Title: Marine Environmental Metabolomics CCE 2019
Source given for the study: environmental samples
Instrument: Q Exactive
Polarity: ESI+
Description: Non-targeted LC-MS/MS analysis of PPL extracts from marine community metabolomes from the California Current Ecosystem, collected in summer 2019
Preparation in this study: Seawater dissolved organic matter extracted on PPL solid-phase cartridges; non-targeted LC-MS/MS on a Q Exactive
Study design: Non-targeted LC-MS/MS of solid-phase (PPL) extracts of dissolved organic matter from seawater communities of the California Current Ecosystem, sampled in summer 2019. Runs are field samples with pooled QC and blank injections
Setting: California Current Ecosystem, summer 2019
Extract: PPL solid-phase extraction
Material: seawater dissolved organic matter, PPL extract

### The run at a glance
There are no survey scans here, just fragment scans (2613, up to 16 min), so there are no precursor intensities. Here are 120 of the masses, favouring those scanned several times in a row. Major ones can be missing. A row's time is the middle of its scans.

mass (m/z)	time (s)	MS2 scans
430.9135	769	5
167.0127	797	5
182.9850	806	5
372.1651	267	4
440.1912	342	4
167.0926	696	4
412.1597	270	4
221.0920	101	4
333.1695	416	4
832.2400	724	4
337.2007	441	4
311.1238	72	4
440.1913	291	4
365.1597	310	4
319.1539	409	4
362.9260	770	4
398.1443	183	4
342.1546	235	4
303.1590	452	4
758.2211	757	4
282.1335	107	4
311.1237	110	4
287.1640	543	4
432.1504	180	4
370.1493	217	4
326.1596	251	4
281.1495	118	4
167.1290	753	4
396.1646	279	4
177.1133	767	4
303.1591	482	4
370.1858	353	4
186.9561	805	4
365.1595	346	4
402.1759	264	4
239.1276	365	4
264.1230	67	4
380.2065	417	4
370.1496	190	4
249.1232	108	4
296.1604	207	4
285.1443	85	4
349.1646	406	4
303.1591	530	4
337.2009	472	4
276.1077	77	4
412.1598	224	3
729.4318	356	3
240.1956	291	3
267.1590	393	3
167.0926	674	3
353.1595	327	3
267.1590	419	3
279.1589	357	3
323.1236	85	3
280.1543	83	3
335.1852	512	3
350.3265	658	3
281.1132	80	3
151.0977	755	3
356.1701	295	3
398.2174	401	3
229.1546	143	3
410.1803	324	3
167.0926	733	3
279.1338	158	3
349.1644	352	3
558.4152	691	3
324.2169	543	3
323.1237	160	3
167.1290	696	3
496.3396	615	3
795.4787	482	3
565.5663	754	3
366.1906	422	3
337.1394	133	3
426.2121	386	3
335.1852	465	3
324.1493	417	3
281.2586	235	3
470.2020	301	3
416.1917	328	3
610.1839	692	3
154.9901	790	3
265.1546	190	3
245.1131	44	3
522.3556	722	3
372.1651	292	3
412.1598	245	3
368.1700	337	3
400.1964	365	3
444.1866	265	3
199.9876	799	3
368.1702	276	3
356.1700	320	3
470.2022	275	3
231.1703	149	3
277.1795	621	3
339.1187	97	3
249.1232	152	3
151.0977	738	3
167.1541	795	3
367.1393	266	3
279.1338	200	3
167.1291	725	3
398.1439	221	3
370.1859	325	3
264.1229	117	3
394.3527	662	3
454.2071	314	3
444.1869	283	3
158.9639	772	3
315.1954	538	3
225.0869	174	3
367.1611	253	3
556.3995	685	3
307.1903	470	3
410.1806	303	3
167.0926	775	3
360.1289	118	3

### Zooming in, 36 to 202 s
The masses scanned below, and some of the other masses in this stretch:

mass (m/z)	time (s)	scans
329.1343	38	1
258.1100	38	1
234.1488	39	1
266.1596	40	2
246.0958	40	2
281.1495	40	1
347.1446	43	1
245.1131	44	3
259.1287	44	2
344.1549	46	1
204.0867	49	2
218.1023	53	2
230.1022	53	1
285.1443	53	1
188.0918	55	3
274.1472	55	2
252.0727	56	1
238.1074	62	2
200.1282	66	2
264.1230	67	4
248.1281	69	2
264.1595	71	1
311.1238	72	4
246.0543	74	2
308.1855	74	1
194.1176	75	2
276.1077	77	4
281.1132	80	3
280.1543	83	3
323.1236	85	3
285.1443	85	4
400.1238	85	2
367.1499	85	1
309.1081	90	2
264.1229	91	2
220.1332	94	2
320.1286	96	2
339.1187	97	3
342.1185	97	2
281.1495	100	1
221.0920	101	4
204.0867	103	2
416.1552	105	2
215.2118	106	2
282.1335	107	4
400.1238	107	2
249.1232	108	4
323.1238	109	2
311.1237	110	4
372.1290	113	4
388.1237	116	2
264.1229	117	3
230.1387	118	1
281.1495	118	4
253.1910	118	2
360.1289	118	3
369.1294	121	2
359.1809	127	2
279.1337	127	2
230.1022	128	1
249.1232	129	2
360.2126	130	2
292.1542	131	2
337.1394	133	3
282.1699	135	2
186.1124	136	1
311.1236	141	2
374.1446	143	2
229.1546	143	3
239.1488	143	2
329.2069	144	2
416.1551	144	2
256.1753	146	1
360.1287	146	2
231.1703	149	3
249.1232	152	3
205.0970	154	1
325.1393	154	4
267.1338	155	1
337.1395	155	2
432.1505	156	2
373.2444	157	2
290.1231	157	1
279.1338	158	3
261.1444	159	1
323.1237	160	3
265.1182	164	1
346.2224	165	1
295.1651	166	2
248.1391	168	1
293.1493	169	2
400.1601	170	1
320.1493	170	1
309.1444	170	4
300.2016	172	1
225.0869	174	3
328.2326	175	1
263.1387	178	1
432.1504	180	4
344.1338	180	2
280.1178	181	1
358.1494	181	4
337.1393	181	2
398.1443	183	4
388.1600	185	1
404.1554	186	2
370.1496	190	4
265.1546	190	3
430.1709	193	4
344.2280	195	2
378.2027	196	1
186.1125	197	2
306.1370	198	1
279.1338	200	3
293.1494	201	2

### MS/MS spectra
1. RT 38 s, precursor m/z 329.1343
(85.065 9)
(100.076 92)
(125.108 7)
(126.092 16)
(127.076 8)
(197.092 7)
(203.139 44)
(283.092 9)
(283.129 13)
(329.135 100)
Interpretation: C14H21N2O7+; most likely C14H20N2O7 as [M+H]+. No structure assigned. (p = 0.78).
Structure candidates for C14H20N2O7 [M+H]+, most likely first:
  CC=C(NC1=C(OC)C(=NCC(=O)O)CC(O)(CO)C1)C(=O)O: 10%
  other: 90%
Annotated peaks:
  m/z 329.135 precursor
  m/z 283.129 C13H19N2O5+ (loss of CH2O2)
  m/z 283.092 C12H15N2O6+ (loss of C2H6O)
  m/z 197.092 C9H13N2O3+ (loss of C5H8O4)
  m/z 127.076 C7H11O2+
  m/z 126.092 C7H12NO+
  m/z 125.108 C7H13N2+
  m/z 100.076 C5H10NO+
  m/z 85.065 C5H9O+

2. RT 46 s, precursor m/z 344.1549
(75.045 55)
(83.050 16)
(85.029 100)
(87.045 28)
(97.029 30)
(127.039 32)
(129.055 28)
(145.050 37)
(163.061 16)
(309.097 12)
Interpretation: C12H26NO10+; most likely C12H22O10 as [M+NH4]+. No structure assigned. (p = 0.93).
Annotated peaks:
  m/z 163.061 C6H11O5+ (loss of C6H15NO5)
  m/z 145.050 C6H9O4+
  m/z 129.055 C6H9O3+
  m/z 127.039 C6H7O3+
  m/z 97.029 C5H5O2+
  m/z 87.045 C4H7O2+
  m/z 85.029 C4H5O2+
  m/z 83.050 C5H7O+
  m/z 75.045 C3H7O2+

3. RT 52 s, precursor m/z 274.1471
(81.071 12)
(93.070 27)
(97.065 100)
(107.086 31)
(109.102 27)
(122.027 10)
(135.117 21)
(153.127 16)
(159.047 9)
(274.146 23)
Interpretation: Ion formula C13H24NO3S+; adduct and structure open. (p = 0.94).
Annotated peaks:
  m/z 274.146 precursor
  m/z 159.047 C7H11O2S+ (loss of C6H13NO)
  m/z 153.127 C10H17O+ (loss of C3H7NO2S)
  m/z 135.117 C10H15+ (loss of C3H9NO3S)
  m/z 122.027 C3H8NO2S+ (loss of C10H16O)
  m/z 109.102 C8H13+ (loss of C5H11NO3S)
  m/z 107.086 C8H11+ (loss of C5H13NO3S)
  m/z 97.065 C6H9O+ (loss of C7H15NO2S)
  m/z 93.070 C7H9+ (loss of C6H15NO3S)
  m/z 81.071 C6H9+ (loss of C7H15NO3S)

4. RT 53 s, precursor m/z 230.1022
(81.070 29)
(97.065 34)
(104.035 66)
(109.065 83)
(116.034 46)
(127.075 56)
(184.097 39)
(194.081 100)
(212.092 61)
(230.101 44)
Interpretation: C10H16NO5+; most likely C10H15NO5 as [M+H]+. No structure assigned. (p = 0.86).
Annotated peaks:
  m/z 230.101 precursor
  m/z 212.092 C10H14NO4+ (loss of H2O)
  m/z 194.081 C10H12NO3+ (loss of 2 H2O)
  m/z 184.097 C9H14NO3+ (loss of CH2O2)
  m/z 127.075 C7H11O2+ (loss of C3H5NO3)
  m/z 116.034 C4H6NO3+ (loss of C6H10O2)
  m/z 109.065 C7H9O+ (loss of C3H7NO4)
  m/z 104.035 C3H6NO3+ (loss of C7H10O2)
  m/z 97.065 C6H9O+ (loss of C4H7NO4)
  m/z 81.070 C6H9+ (loss of C4H7NO5)

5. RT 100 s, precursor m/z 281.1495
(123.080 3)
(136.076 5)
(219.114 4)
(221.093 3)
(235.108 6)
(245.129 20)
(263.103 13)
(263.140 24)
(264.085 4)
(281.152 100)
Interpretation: Ion formula C14H21N2O4+; adduct and structure open. (p = 0.95).
Annotated peaks:
  m/z 281.152 precursor
  m/z 263.140 C14H19N2O3+ (loss of H2O)
  m/z 245.129 C14H17N2O2+ (loss of 2 H2O)
  m/z 235.108 C12H15N2O3+ (loss of C2H6O)
  m/z 221.093 C11H13N2O3+ (loss of C3H8O)
  m/z 219.114 C12H15N2O2+ (loss of C2H6O2)
  m/z 136.076 C8H10NO+ (loss of C6H11NO3)

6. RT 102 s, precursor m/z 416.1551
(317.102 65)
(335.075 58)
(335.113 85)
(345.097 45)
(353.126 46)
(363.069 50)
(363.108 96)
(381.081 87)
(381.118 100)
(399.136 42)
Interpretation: C18H26NO10+; most likely C18H22O10 as [M+NH4]+. No structure assigned. (p = 0.97).
Annotated peaks:
  m/z 381.118 C18H21O9+ (loss of H2O + NH3)
  m/z 363.108 C18H19O8+ (loss of 2 H2O + NH3)
  m/z 345.097 C18H17O7+
  m/z 335.113 C17H19O7+
  m/z 317.102 C17H17O6+

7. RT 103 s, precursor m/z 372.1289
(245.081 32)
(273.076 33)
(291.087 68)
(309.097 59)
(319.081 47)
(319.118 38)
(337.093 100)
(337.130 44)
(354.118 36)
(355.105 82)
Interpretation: Ion formula C16H22NO9+; adduct and structure open. (p = 1.00).
Annotated peaks:
  m/z 337.093 C16H17O8+ (loss of H2O + NH3)
  m/z 319.081 C16H15O7+ (loss of 2 H2O + NH3)
  m/z 291.087 C15H15O6+
  m/z 273.076 C15H13O5+
  m/z 245.081 C14H13O4+

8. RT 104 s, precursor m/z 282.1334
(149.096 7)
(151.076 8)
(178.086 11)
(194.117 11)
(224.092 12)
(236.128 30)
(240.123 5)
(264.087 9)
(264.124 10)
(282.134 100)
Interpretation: C14H20NO5+; most likely C14H19NO5 as [M+H]+. No structure assigned. (p = 0.93).
Structure candidates for C14H19NO5 [M+H]+, most likely first:
  CC(=O)C=CC=C(C)C1CNC(C(=O)O)C1CC(=O)O (in silico): 22%
  other: 78%
Annotated peaks:
  m/z 282.134 precursor
  m/z 264.124 C14H18NO4+ (loss of H2O)
  m/z 240.123 C12H18NO4+ (loss of C2H2O)
  m/z 236.128 C13H18NO3+ (loss of CH2O2)
  m/z 224.092 C11H14NO4+ (loss of C3H6O)
  m/z 194.117 C11H16NO2+ (loss of C3H4O3)
  m/z 178.086 C10H12NO2+ (loss of C4H8O3)
  m/z 151.076 C9H11O2+ (loss of C5H9NO3)
  m/z 149.096 C10H13O+ (loss of C4H7NO4)

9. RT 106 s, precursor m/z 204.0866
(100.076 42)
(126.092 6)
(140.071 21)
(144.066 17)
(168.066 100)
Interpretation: C8H14NO5+; most likely C8H13NO5 as [M+H]+. No structure assigned. (p = 0.90).
Structure candidates for C8H13NO5 [M+H]+, most likely first:
  N2-Acetyl-aminoadipate, CC(=O)NC(CCCC(=O)O)C(=O)O: 11%
  other: 89%
Annotated peaks:
  m/z 168.066 C8H10NO3+ (loss of 2 H2O)
  m/z 144.066 C6H10NO3+ (loss of C2H4O2)
  m/z 140.071 C7H10NO2+ (loss of CH2O2 + H2O)
  m/z 126.092 C7H12NO+ (loss of CH2O4)
  m/z 100.076 C5H10NO+ (loss of C3H4O4)

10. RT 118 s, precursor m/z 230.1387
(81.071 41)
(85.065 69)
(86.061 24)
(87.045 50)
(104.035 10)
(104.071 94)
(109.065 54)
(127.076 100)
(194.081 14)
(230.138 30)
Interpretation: C11H20NO4+; most likely C11H19NO4 as [M+H]+. No structure assigned. (p = 0.97).
Annotated peaks:
  m/z 230.138 precursor
  m/z 127.076 C7H11O2+ (loss of C4H9NO2)
  m/z 109.065 C7H9O+ (loss of C4H11NO3)
  m/z 104.071 C4H10NO2+ (loss of C7H10O2)
  m/z 104.035 C3H6NO3+ (loss of C8H14O)
  m/z 87.045 C4H7O2+ (loss of C7H13NO2)
  m/z 86.061 C4H8NO+ (loss of C7H12O3)
  m/z 85.065 C5H9O+ (loss of C6H11NO3)
  m/z 81.071 C6H9+ (loss of C5H11NO4)

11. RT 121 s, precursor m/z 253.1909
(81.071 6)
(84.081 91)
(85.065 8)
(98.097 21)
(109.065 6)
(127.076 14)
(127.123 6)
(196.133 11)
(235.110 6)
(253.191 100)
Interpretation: Ion formula C14H25N2O2+; adduct and structure open. This ion alone may not settle the call. (p = 0.91).
Annotated peaks:
  m/z 253.191 precursor
  m/z 196.133 C11H18NO2+ (loss of C3H7N)
  m/z 127.123 C7H15N2+ (loss of C7H10O2)
  m/z 127.076 C7H11O2+ (loss of C7H14N2)
  m/z 109.065 C7H9O+ (loss of C7H16N2O)
  m/z 98.097 C6H12N+ (loss of C8H13NO2)
  m/z 85.065 C5H9O+ (loss of C9H16N2O)
  m/z 84.081 C5H10N+ (loss of C9H15NO2)
  m/z 81.071 C6H9+ (loss of C8H16N2O2)

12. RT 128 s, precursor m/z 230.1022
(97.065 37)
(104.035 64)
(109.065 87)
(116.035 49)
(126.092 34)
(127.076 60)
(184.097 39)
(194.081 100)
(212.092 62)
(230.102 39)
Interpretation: C10H16NO5+; most likely C10H15NO5 as [M+H]+. No structure assigned. (p = 0.86).
Annotated peaks:
  m/z 230.102 precursor
  m/z 212.092 C10H14NO4+ (loss of H2O)
  m/z 194.081 C10H12NO3+ (loss of 2 H2O)
  m/z 184.097 C9H14NO3+ (loss of CH2O2)
  m/z 127.076 C7H11O2+ (loss of C3H5NO3)
  m/z 126.092 C7H12NO+ (loss of C3H4O4)
  m/z 116.035 C4H6NO3+ (loss of C6H10O2)
  m/z 109.065 C7H9O+ (loss of C3H7NO4)
  m/z 104.035 C3H6NO3+ (loss of C7H10O2)
  m/z 97.065 C6H9O+ (loss of C4H7NO4)

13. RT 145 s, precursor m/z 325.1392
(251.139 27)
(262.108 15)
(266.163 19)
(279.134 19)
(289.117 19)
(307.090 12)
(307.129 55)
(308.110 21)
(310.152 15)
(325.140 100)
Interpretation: Ion formula C15H21N2O6+; adduct and structure open. (p = 0.99).
Annotated peaks:
  m/z 325.140 precursor
  m/z 307.129 C15H19N2O5+ (loss of H2O)
  m/z 279.134 C14H19N2O4+ (loss of CH2O2)
  m/z 262.108 C14H16NO4+ (loss of CH5NO2)
  m/z 251.139 C13H19N2O3+ (loss of C2H2O3)

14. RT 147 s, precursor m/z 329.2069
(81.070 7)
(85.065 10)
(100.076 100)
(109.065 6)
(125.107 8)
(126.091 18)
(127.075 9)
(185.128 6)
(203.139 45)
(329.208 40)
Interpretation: Tentative composition C16H29N2O5+. (p = 0.79).
Annotated peaks:
  m/z 329.208 precursor
  m/z 203.139 C9H19N2O3+ (loss of C7H10O2)
  m/z 185.128 C9H17N2O2+ (loss of C7H12O3)
  m/z 127.075 C7H11O2+
  m/z 126.091 C7H12NO+
  m/z 125.107 C7H13N2+
  m/z 109.065 C7H9O+
  m/z 100.076 C5H10NO+
  m/z 85.065 C5H9O+
  m/z 81.070 C6H9+

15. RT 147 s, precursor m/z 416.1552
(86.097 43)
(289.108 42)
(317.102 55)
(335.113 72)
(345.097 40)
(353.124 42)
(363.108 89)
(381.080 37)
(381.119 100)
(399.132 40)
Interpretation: Ion formula C18H26NO10+; adduct and structure open. (p = 1.00).
Annotated peaks:
  m/z 381.119 C18H21O9+ (loss of H2O + NH3)
  m/z 363.108 C18H19O8+ (loss of 2 H2O + NH3)
  m/z 353.124 C17H21O8+ (loss of CH5NO2)
  m/z 345.097 C18H17O7+
  m/z 335.113 C17H19O7+
  m/z 317.102 C17H17O6+
  m/z 289.108 C16H17O5+

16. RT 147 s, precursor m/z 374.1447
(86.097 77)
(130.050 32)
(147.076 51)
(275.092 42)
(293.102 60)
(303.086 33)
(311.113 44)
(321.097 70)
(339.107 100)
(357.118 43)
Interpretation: Ion formula C16H24NO9+; adduct and structure open. (p = 0.99).
Annotated peaks:
  m/z 339.107 C16H19O8+ (loss of H2O + NH3)
  m/z 311.113 C15H19O7+ (loss of CH5NO2)
  m/z 303.086 C16H15O6+
  m/z 293.102 C15H17O6+
  m/z 275.092 C15H15O5+

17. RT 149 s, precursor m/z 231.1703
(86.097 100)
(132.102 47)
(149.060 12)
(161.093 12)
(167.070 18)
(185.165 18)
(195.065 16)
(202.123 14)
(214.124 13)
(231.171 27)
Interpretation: C11H23N2O3+; most likely C11H22N2O3 as [M+H]+. No structure assigned. (p = 0.90).
Annotated peaks:
  m/z 231.171 precursor
  m/z 185.165 C10H21N2O+ (loss of CH2O2)
  m/z 161.093 C6H13N2O3+ (loss of C5H10)
  m/z 132.102 C6H14NO2+ (loss of C5H9NO)
  m/z 86.097 C5H12N+ (loss of C6H11NO3)

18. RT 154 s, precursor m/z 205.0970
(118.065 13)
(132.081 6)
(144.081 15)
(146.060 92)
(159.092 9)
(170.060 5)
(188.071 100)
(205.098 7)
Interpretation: Putatively Tryptophan (C11H12N2O2, [M+H]+): NC(Cc1c[nH]c2ccccc12)C(=O)O Ambiguous: O=C(O)CNCc1c[nH]c2ccccc12 fits too.
Annotated peaks:
  m/z 205.098 precursor
  m/z 188.071 C11H10NO2+ (loss of NH3)
  m/z 170.060 C11H8NO+ (loss of H2O + NH3)
  m/z 159.092 C10H11N2+ (loss of CH2O2)
  m/z 146.060 C9H8NO+ (loss of C2H5NO)
  m/z 144.081 C10H10N+ (loss of CH3NO2)
  m/z 132.081 C9H10N+ (loss of C2H3NO2)
  m/z 118.065 C8H8N+ (loss of C3H5NO2)

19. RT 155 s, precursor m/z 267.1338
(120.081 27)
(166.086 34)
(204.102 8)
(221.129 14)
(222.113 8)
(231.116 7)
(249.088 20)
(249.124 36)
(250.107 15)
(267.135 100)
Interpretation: C13H19N2O4+; most likely C13H18N2O4 as [M+H]+. No structure assigned. (p = 0.88).
Annotated peaks:
  m/z 267.135 precursor
  m/z 250.107 C13H16NO4+ (loss of NH3)
  m/z 249.124 C13H17N2O3+ (loss of H2O)
  m/z 222.113 C12H16NO3+ (loss of CH3NO)
  m/z 221.129 C12H17N2O2+ (loss of CH2O2)
  m/z 204.102 C12H14NO2+ (loss of CH5NO2)
  m/z 166.086 C9H12NO2+ (loss of C4H7NO2)
  m/z 120.081 C8H10N+ (loss of C5H9NO4)

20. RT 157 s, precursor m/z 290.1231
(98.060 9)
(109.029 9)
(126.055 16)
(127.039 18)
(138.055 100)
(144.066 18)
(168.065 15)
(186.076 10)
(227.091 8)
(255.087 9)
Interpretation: Ion formula C12H20NO7+; adduct and structure open. (p = 1.00).
Annotated peaks:
  m/z 255.087 C12H15O6+ (loss of H2O + NH3)
  m/z 227.091 C11H15O5+ (loss of CH5NO2)
  m/z 186.076 C8H12NO4+ (loss of C4H8O3)
  m/z 168.065 C8H10NO3+ (loss of C4H10O4)
  m/z 144.066 C6H10NO3+ (loss of C6H10O4)
  m/z 138.055 C7H8NO2+ (loss of C5H12O5)
  m/z 127.039 C6H7O3+ (loss of C6H13NO4)
  m/z 126.055 C6H8NO2+ (loss of C6H12O5)
  m/z 109.029 C6H5O2+ (loss of C6H15NO5)
  m/z 98.060 C5H8NO+ (loss of C7H12O6)

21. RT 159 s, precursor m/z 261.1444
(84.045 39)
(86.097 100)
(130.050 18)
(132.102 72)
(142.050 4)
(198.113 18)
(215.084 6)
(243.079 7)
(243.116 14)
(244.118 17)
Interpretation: [M+H]+ of gamma-Glutamylleucine (C11H20N2O5); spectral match. CC(C)CC(N=C(O)CCC(N)C(=O)O)C(=O)O No standard was run, so an isomer is possible.
Annotated peaks:
  m/z 244.118 C11H18NO5+ (loss of NH3)
  m/z 198.113 C10H16NO3+ (loss of CH5NO2)
  m/z 142.050 C6H8NO3+ (loss of C5H13NO2)
  m/z 132.102 C6H14NO2+ (loss of C5H7NO3)
  m/z 130.050 C5H8NO3+ (loss of C6H13NO2)
  m/z 86.097 C5H12N+ (loss of C6H9NO5)
  m/z 84.045 C4H6NO+ (loss of C7H15NO4)

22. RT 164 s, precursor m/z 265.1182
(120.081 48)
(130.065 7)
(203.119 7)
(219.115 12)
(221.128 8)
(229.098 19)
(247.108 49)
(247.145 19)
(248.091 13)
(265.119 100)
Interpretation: Ion formula C13H17N2O4+; adduct and structure open. (p = 0.99).
Annotated peaks:
  m/z 265.119 precursor
  m/z 248.091 C13H14NO4+ (loss of NH3)
  m/z 247.108 C13H15N2O3+ (loss of H2O)
  m/z 229.098 C13H13N2O2+ (loss of 2 H2O)
  m/z 221.128 C12H17N2O2+ (loss of CO2)
  m/z 203.119 C12H15N2O+ (loss of CH2O3)
  m/z 130.065 C9H8N+ (loss of C4H9NO4)
  m/z 120.081 C8H10N+ (loss of C5H7NO4)

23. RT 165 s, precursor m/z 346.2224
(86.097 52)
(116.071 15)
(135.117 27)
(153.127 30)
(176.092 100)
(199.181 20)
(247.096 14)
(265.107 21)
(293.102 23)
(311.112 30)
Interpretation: Ion formula C17H32NO6+; adduct and structure open. (p = 0.91).
Annotated peaks:
  m/z 176.092 C7H14NO4+ (loss of C10H18O2)
  m/z 153.127 C10H17O+ (loss of C7H15NO5)
  m/z 135.117 C10H15+
  m/z 116.071 C5H10NO2+
  m/z 86.097 C5H12N+

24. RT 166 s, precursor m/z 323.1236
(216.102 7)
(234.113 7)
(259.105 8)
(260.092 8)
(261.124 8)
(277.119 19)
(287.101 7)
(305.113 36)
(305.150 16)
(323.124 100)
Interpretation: Ion formula C15H19N2O6+; adduct and structure open. (p = 0.99).
Annotated peaks:
  m/z 323.124 precursor
  m/z 305.113 C15H17N2O5+ (loss of H2O)
  m/z 277.119 C14H17N2O4+ (loss of CH2O2)
  m/z 261.124 C14H17N2O3+ (loss of CH2O3)
  m/z 260.092 C14H14NO4+ (loss of CH5NO2)
  m/z 259.105 C11H17NO6+•
  m/z 234.113 C13H16NO3+ (loss of C2H3NO3)
  m/z 216.102 C13H14NO2+ (loss of C2H5NO4)

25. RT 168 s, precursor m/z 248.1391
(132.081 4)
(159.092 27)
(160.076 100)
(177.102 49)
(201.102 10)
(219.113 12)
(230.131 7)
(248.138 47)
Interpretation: Tentatively 3-amino-N-[2-(5-hydroxy-1H-indol-3-yl)ethyl]propanamide, NCCC(=O)NCCc1c[nH]c2ccc(O)cc12 (C13H17N3O2, [M+H]+). (p = 0.69).
Structure candidates for C13H17N3O2 [M+H]+, most likely first:
  3-amino-N-[2-(5-hydroxy-1H-indol-3-yl)ethyl]propanamide, NCCC(=O)NCCc1c[nH]c2ccc(O)cc12: 69%
  other: 31%
Annotated peaks:
  m/z 248.138 precursor
  m/z 219.113 C12H15N2O2+ (loss of CH3N)
  m/z 201.102 C12H13N2O+ (loss of CH5NO)
  m/z 177.102 C10H13N2O+ (loss of C3H5NO)
  m/z 160.076 C10H10NO+ (loss of C3H8N2O)
  m/z 159.092 C10H11N2+ (loss of C3H7NO2)
  m/z 132.081 C9H10N+ (loss of C4H8N2O2)

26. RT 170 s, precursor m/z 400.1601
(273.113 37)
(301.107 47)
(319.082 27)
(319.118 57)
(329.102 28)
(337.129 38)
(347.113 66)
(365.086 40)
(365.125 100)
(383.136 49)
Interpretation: C18H26NO9+; most likely C18H22O9 as [M+NH4]+. No structure assigned. (p = 0.99).
Annotated peaks:
  m/z 383.136 C18H23O9+ (loss of NH3)
  m/z 365.125 C18H21O8+ (loss of H2O + NH3)
  m/z 347.113 C18H19O7+ (loss of 2 H2O + NH3)
  m/z 337.129 C17H21O7+ (loss of CH5NO2)
  m/z 329.102 C18H17O6+
  m/z 319.118 C17H19O6+
  m/z 319.082 C16H15O7+
  m/z 301.107 C17H17O5+
  m/z 273.113 C16H17O4+

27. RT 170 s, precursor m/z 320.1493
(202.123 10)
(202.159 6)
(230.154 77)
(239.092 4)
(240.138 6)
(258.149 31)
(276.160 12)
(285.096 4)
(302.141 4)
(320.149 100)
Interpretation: C17H22NO5+; most likely C17H21NO5 as [M+H]+. No structure assigned. (p = 0.89).
Annotated peaks:
  m/z 320.149 precursor
  m/z 276.160 C16H22NO3+ (loss of CO2)
  m/z 258.149 C16H20NO2+ (loss of CH2O3)
  m/z 240.138 C16H18NO+ (loss of CH4O4)
  m/z 239.092 C12H15O5+ (loss of C5H7N)
  m/z 230.154 C15H20NO+ (loss of C2H2O4)
  m/z 202.159 C14H20N+ (loss of C3H2O5)
  m/z 202.123 C13H16NO+ (loss of C4H6O4)

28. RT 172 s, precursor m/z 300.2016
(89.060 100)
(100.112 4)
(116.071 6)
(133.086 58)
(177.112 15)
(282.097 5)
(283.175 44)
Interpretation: Hexaethylene glycol, OCCOCCOCCOCCOCCOCCO; C12H26O7, [M+NH4]+. No standard was run. (p = 0.94). Class: Organooxygen compounds.
Structure candidates for C12H26O7 [M+NH4]+, most likely first:
  Hexaethylene glycol, OCCOCCOCCOCCOCCOCCO: 94%
  other: 6%
Annotated peaks:
  m/z 283.175 C12H27O7+ (loss of NH3)
  m/z 89.060 C4H9O2+

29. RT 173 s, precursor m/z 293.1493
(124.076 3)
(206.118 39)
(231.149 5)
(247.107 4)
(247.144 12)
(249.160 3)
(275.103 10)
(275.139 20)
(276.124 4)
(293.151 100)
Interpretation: Ion formula C15H21N2O4+; adduct and structure open. (p = 0.99).
Annotated peaks:
  m/z 293.151 precursor
  m/z 276.124 C15H18NO4+ (loss of NH3)
  m/z 275.139 C15H19N2O3+ (loss of H2O)
  m/z 249.160 C14H21N2O2+ (loss of CO2)
  m/z 247.144 C14H19N2O2+ (loss of CH2O2)
  m/z 231.149 C14H19N2O+ (loss of CH2O3)
  m/z 206.118 C12H16NO2+ (loss of C3H5NO2)
  m/z 124.076 C7H10NO+ (loss of C8H11NO3)

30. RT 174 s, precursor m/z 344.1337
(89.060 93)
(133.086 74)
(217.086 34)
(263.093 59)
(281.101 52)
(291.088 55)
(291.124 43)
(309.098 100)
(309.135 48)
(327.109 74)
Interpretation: Ion formula C15H22NO8+; adduct and structure open. (p = 1.00).
Annotated peaks:
  m/z 327.109 C15H19O8+ (loss of NH3)
  m/z 309.098 C15H17O7+ (loss of H2O + NH3)
  m/z 291.088 C15H15O6+ (loss of 2 H2O + NH3)
  m/z 263.093 C14H15O5+
  m/z 217.086 C13H13O3+
  m/z 89.060 C4H9O2+

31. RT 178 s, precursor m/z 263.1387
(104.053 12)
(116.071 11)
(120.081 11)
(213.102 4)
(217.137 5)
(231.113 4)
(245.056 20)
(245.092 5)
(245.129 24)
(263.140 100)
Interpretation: Ion formula C14H19N2O3+; adduct and structure open. (p = 0.91).
Annotated peaks:
  m/z 263.140 precursor
  m/z 245.129 C14H17N2O2+ (loss of H2O)
  m/z 231.113 C13H15N2O2+ (loss of CH4O)
  m/z 213.102 C13H13N2O+
  m/z 120.081 C8H10N+ (loss of C6H9NO3)
  m/z 116.071 C5H10NO2+ (loss of C9H9NO)

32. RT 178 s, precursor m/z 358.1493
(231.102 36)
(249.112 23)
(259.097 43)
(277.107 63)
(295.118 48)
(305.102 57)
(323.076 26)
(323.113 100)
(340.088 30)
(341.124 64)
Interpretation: C16H24NO8+; most likely C16H20O8 as [M+NH4]+. No structure assigned. (p = 0.97).
Annotated peaks:
  m/z 341.124 C16H21O8+ (loss of NH3)
  m/z 323.113 C16H19O7+ (loss of H2O + NH3)
  m/z 305.102 C16H17O6+ (loss of 2 H2O + NH3)
  m/z 295.118 C15H19O6+ (loss of CH5NO2)
  m/z 277.107 C15H17O5+
  m/z 259.097 C15H15O4+
  m/z 249.112 C14H17O4+ (loss of C2H7NO4)
  m/z 231.102 C14H15O3+

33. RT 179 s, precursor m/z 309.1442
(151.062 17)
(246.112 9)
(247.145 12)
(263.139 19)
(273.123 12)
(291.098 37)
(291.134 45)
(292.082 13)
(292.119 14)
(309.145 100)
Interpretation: Ion formula C15H21N2O5+; adduct and structure open. (p = 0.99).
Annotated peaks:
  m/z 309.145 precursor
  m/z 292.119 C15H18NO5+ (loss of NH3)
  m/z 291.134 C15H19N2O4+ (loss of H2O)
  m/z 263.139 C14H19N2O3+ (loss of CH2O2)
  m/z 247.145 C14H19N2O2+ (loss of CH2O3)
  m/z 246.112 C14H16NO3+ (loss of CH5NO2)

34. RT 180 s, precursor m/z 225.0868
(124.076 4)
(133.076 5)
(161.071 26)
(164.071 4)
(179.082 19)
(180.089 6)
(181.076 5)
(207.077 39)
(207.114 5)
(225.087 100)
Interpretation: C10H13N2O4+; most likely C10H12N2O4 as [M+H]+. No structure assigned. (p = 0.93).
Annotated peaks:
  m/z 225.087 precursor
  m/z 207.077 C10H11N2O3+ (loss of H2O)
  m/z 180.089 C9H12N2O2+•
  m/z 179.082 C9H11N2O2+ (loss of CH2O2)
  m/z 164.071 C9H10NO2+ (loss of CH3NO2)
  m/z 161.071 C9H9N2O+ (loss of CH2O2 + H2O)
  m/z 133.076 C8H9N2+ (loss of C2H4O4)
  m/z 124.076 C7H10NO+ (loss of C3H3NO3)

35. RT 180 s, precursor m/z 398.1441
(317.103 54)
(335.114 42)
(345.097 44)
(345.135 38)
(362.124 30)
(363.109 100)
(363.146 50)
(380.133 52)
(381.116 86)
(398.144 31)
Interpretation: Ion formula C18H24NO9+; adduct and structure open. (p = 0.95).
Annotated peaks:
  m/z 398.144 precursor
  m/z 363.109 C18H19O8+ (loss of H2O + NH3)
  m/z 362.124 C18H20NO7+ (loss of 2 H2O)
  m/z 345.097 C18H17O7+ (loss of 2 H2O + NH3)
  m/z 335.114 C17H19O7+ (loss of CH5NO2)
  m/z 317.103 C17H17O6+

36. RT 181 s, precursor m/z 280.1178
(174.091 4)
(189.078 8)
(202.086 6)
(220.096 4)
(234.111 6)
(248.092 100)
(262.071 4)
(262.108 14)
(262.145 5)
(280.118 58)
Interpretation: Ion formula C14H18NO5+; adduct and structure open. (p = 1.00).
Annotated peaks:
  m/z 280.118 precursor
  m/z 262.108 C14H16NO4+ (loss of H2O)
  m/z 248.092 C13H14NO4+ (loss of CH4O)
  m/z 220.096 C12H14NO3+ (loss of C2H4O2)
  m/z 202.086 C12H12NO2+ (loss of C2H6O3)
  m/z 174.091 C11H12NO+ (loss of C3H6O4)

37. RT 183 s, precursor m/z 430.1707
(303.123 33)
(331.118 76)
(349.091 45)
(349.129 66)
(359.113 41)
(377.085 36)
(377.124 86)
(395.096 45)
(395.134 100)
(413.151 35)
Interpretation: C19H28NO10+; most likely C19H24O10 as [M+NH4]+. No structure assigned. (p = 0.98).
Annotated peaks:
  m/z 395.134 C19H23O9+ (loss of H2O + NH3)
  m/z 377.124 C19H21O8+ (loss of 2 H2O + NH3)
  m/z 359.113 C19H19O7+
  m/z 349.129 C18H21O7+
  m/z 331.118 C18H19O6+
  m/z 303.123 C17H19O5+

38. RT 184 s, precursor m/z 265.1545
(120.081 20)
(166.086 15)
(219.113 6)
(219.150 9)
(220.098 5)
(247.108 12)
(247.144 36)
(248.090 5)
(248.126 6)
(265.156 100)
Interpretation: Ion formula C14H21N2O3+; adduct and structure open. (p = 1.00).
Annotated peaks:
  m/z 265.156 precursor
  m/z 247.144 C14H19N2O2+ (loss of H2O)
  m/z 220.098 C12H14NO3+ (loss of C2H7N)
  m/z 219.150 C13H19N2O+ (loss of CH2O2)
  m/z 219.113 C12H15N2O2+ (loss of C2H6O)
  m/z 166.086 C9H12NO2+ (loss of C5H9NO)
  m/z 120.081 C8H10N+ (loss of C6H11NO3)

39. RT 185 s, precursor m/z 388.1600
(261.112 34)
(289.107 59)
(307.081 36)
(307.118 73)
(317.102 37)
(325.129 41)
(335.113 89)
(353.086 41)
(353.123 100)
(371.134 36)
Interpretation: C17H26NO9+; most likely C17H22O9 as [M+NH4]+. No structure assigned. (p = 0.99).
Annotated peaks:
  m/z 371.134 C17H23O9+ (loss of NH3)
  m/z 353.123 C17H21O8+ (loss of H2O + NH3)
  m/z 335.113 C17H19O7+ (loss of 2 H2O + NH3)
  m/z 325.129 C16H21O7+ (loss of CH5NO2)
  m/z 317.102 C17H17O6+
  m/z 307.118 C16H19O6+
  m/z 307.081 C15H15O7+
  m/z 289.107 C16H17O5+
  m/z 261.112 C15H17O4+

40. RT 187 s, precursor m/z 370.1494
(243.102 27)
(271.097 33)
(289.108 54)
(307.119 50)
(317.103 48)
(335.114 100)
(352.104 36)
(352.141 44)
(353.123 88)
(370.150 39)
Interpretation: Ion formula C17H24NO8+; adduct and structure open. (p = 1.00).
Annotated peaks:
  m/z 370.150 precursor
  m/z 353.123 C17H21O8+ (loss of NH3)
  m/z 352.141 C17H22NO7+ (loss of H2O)
  m/z 335.114 C17H19O7+ (loss of H2O + NH3)
  m/z 317.103 C17H17O6+ (loss of 2 H2O + NH3)
  m/z 307.119 C16H19O6+ (loss of CH5NO2)
  m/z 289.108 C16H17O5+
  m/z 271.097 C16H15O4+
  m/z 243.102 C15H15O3+

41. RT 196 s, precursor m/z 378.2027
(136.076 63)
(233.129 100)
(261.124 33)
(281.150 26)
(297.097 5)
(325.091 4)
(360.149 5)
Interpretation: [M+H]+ of C19H27N3O5; a weak lead is Pro-Tyr-Val, CC(C)C(NC(=O)C(Cc1ccc(O)cc1)NC(=O)C1CCCN1)C(=O)O or something close to it. (p = 0.51).
Annotated peaks:
  m/z 281.150 C14H21N2O4+ (loss of C5H7NO)
  m/z 261.124 C14H17N2O3+ (loss of C5H11NO2)
  m/z 233.129 C13H17N2O2+ (loss of C6H11NO3)
  m/z 136.076 C8H10NO+

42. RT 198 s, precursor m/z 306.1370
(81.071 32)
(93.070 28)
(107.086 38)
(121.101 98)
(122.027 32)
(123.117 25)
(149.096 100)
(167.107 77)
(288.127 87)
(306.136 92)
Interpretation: Tentative composition C13H24NO5S+. (p = 0.82).
Annotated peaks:
  m/z 306.136 precursor
  m/z 288.127 C13H22NO4S+ (loss of H2O)
  m/z 167.107 C10H15O2+ (loss of C3H9NO3S)
  m/z 149.096 C10H13O+
  m/z 123.117 C9H15+ (loss of C4H9NO5S)
  m/z 122.027 C3H8NO2S+ (loss of C10H16O3)
  m/z 107.086 C8H11+ (loss of C5H13NO5S)
  m/z 93.070 C7H9+
  m/z 81.071 C6H9+

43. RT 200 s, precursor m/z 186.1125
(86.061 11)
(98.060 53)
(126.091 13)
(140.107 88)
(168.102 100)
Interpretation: C9H16NO3+; most likely C9H15NO3 as [M+H]+. No structure assigned. (p = 0.77).
Annotated peaks:
  m/z 168.102 C9H14NO2+ (loss of H2O)
  m/z 140.107 C8H14NO+ (loss of CH2O2)
  m/z 126.091 C7H12NO+ (loss of C2H4O2)
  m/z 98.060 C5H8NO+ (loss of C4H8O2)
  m/z 86.061 C4H8NO+ (loss of C5H8O2)

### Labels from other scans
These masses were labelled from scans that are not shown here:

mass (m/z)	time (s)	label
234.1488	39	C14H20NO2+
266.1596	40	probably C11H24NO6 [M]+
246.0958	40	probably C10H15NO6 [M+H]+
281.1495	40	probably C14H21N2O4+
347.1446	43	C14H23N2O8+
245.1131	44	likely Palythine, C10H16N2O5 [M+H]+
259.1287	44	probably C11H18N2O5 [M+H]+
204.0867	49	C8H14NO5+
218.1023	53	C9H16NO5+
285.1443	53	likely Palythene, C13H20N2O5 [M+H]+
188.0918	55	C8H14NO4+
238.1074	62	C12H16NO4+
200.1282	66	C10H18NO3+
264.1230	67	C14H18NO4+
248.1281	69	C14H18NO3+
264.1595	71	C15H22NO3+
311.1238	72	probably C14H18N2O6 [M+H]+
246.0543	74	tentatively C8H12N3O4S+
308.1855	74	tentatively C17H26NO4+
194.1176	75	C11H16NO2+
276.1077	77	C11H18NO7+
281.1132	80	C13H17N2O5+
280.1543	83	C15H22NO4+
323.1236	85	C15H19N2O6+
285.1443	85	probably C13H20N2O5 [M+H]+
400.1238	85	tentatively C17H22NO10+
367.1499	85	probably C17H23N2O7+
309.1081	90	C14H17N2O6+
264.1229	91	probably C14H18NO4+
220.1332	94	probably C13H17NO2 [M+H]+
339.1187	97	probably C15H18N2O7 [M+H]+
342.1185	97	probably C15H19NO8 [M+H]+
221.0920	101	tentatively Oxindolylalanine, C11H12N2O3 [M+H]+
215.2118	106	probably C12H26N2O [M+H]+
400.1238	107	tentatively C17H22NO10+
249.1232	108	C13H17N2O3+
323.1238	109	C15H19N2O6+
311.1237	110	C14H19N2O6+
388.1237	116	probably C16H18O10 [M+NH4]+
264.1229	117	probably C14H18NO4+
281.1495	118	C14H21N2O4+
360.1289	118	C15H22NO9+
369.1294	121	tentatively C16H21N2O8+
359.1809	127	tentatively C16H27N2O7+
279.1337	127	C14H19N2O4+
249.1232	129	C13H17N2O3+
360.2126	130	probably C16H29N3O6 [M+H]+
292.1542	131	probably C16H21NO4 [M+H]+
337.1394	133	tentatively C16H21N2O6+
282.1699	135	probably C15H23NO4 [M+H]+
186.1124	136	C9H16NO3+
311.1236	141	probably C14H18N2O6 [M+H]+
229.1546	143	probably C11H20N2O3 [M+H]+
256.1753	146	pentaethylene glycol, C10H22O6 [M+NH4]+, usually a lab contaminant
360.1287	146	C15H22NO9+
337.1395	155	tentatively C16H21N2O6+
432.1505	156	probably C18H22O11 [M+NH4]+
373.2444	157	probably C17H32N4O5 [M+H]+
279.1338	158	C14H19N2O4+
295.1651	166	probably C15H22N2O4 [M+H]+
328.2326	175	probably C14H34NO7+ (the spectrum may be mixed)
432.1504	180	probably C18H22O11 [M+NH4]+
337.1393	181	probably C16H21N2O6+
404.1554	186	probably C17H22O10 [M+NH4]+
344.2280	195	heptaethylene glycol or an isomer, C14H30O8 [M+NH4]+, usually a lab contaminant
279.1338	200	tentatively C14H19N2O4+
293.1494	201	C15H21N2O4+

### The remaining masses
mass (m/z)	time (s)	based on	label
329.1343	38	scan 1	probably C14H20N2O7 [M+H]+
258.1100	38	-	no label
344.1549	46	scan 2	probably C12H22O10 [M+NH4]+
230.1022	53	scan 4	probably C10H15NO5 [M+H]+
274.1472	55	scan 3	C13H24NO3S+
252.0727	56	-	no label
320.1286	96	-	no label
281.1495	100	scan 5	C14H21N2O4+
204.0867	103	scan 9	probably C8H13NO5 [M+H]+
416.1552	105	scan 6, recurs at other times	probably C18H22O10 [M+NH4]+ (perhaps background, or a peak's tail)
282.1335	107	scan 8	probably C14H19NO5 [M+H]+
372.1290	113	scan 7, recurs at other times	C16H22NO9+ (perhaps background, or a peak's tail)
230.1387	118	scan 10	probably C11H19NO4 [M+H]+
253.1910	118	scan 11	probably C14H25N2O2+
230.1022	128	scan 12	probably C10H15NO5 [M+H]+
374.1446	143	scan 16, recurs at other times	C16H24NO9+ (perhaps background, or a peak's tail)
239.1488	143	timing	probably [M+H]+ of the molecule that gives 256.1753 (pentaethylene glycol), usually a lab contaminant
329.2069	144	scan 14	tentatively C16H29N2O5+
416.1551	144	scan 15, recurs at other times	C18H26NO10+ (perhaps background, or a peak's tail)
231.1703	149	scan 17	probably C11H22N2O3 [M+H]+
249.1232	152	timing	probably [M+H-H2O]+ of the molecule that gives 267.1338 (C13H18N2O4)
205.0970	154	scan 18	putatively Tryptophan or an isomer, C11H12N2O2 [M+H]+
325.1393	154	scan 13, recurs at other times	C15H21N2O6+ (perhaps background, or a peak's tail)
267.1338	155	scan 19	probably C13H18N2O4 [M+H]+
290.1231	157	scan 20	C12H20NO7+
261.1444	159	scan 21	putatively gamma-Glutamylleucine or an isomer, C11H20N2O5 [M+H]+
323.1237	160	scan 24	C15H19N2O6+
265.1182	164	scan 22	C13H17N2O4+
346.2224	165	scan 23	C17H32NO6+
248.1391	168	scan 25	tentatively 3-amino-N-[2-(5-hydroxy-1H-indol-3-yl)ethyl]propanamide, C13H17N3O2 [M+H]+
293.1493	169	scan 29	C15H21N2O4+
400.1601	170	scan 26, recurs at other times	probably C18H22O9 [M+NH4]+ (perhaps background, or a peak's tail)
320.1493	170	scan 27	probably C17H21NO5 [M+H]+
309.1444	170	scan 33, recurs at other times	C15H21N2O5+ (perhaps background, or a peak's tail)
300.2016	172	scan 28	Hexaethylene glycol, C12H26O7 [M+NH4]+, usually a lab contaminant
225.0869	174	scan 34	probably C10H12N2O4 [M+H]+
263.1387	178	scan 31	C14H19N2O3+
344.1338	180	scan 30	C15H22NO8+
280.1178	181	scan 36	C14H18NO5+
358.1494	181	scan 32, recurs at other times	probably C16H20O8 [M+NH4]+ (perhaps background, or a peak's tail)
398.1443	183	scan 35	C18H24NO9+
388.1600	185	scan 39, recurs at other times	probably C17H22O9 [M+NH4]+ (perhaps background, or a peak's tail)
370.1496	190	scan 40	C17H24NO8+
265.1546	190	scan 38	C14H21N2O3+
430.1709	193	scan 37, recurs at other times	probably C19H24O10 [M+NH4]+ (perhaps background, or a peak's tail)
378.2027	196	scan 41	tentatively Pro-Tyr-Val or an isomer, C19H27N3O5 [M+H]+
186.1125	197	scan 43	probably C9H15NO3 [M+H]+
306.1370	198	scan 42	tentatively C13H24NO5S+

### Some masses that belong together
- At 146 s, 2 masses probably come from one molecule, pentaethylene glycol (C10H22O6), usually a lab contaminant: 256.1753 [M+NH4]+ and 239.1488 [M+H]+.
- At 155 s, 2 masses probably come from one molecule, C13H18N2O4: 267.1338 [M+H]+ and 249.1232 [M+H-H2O]+.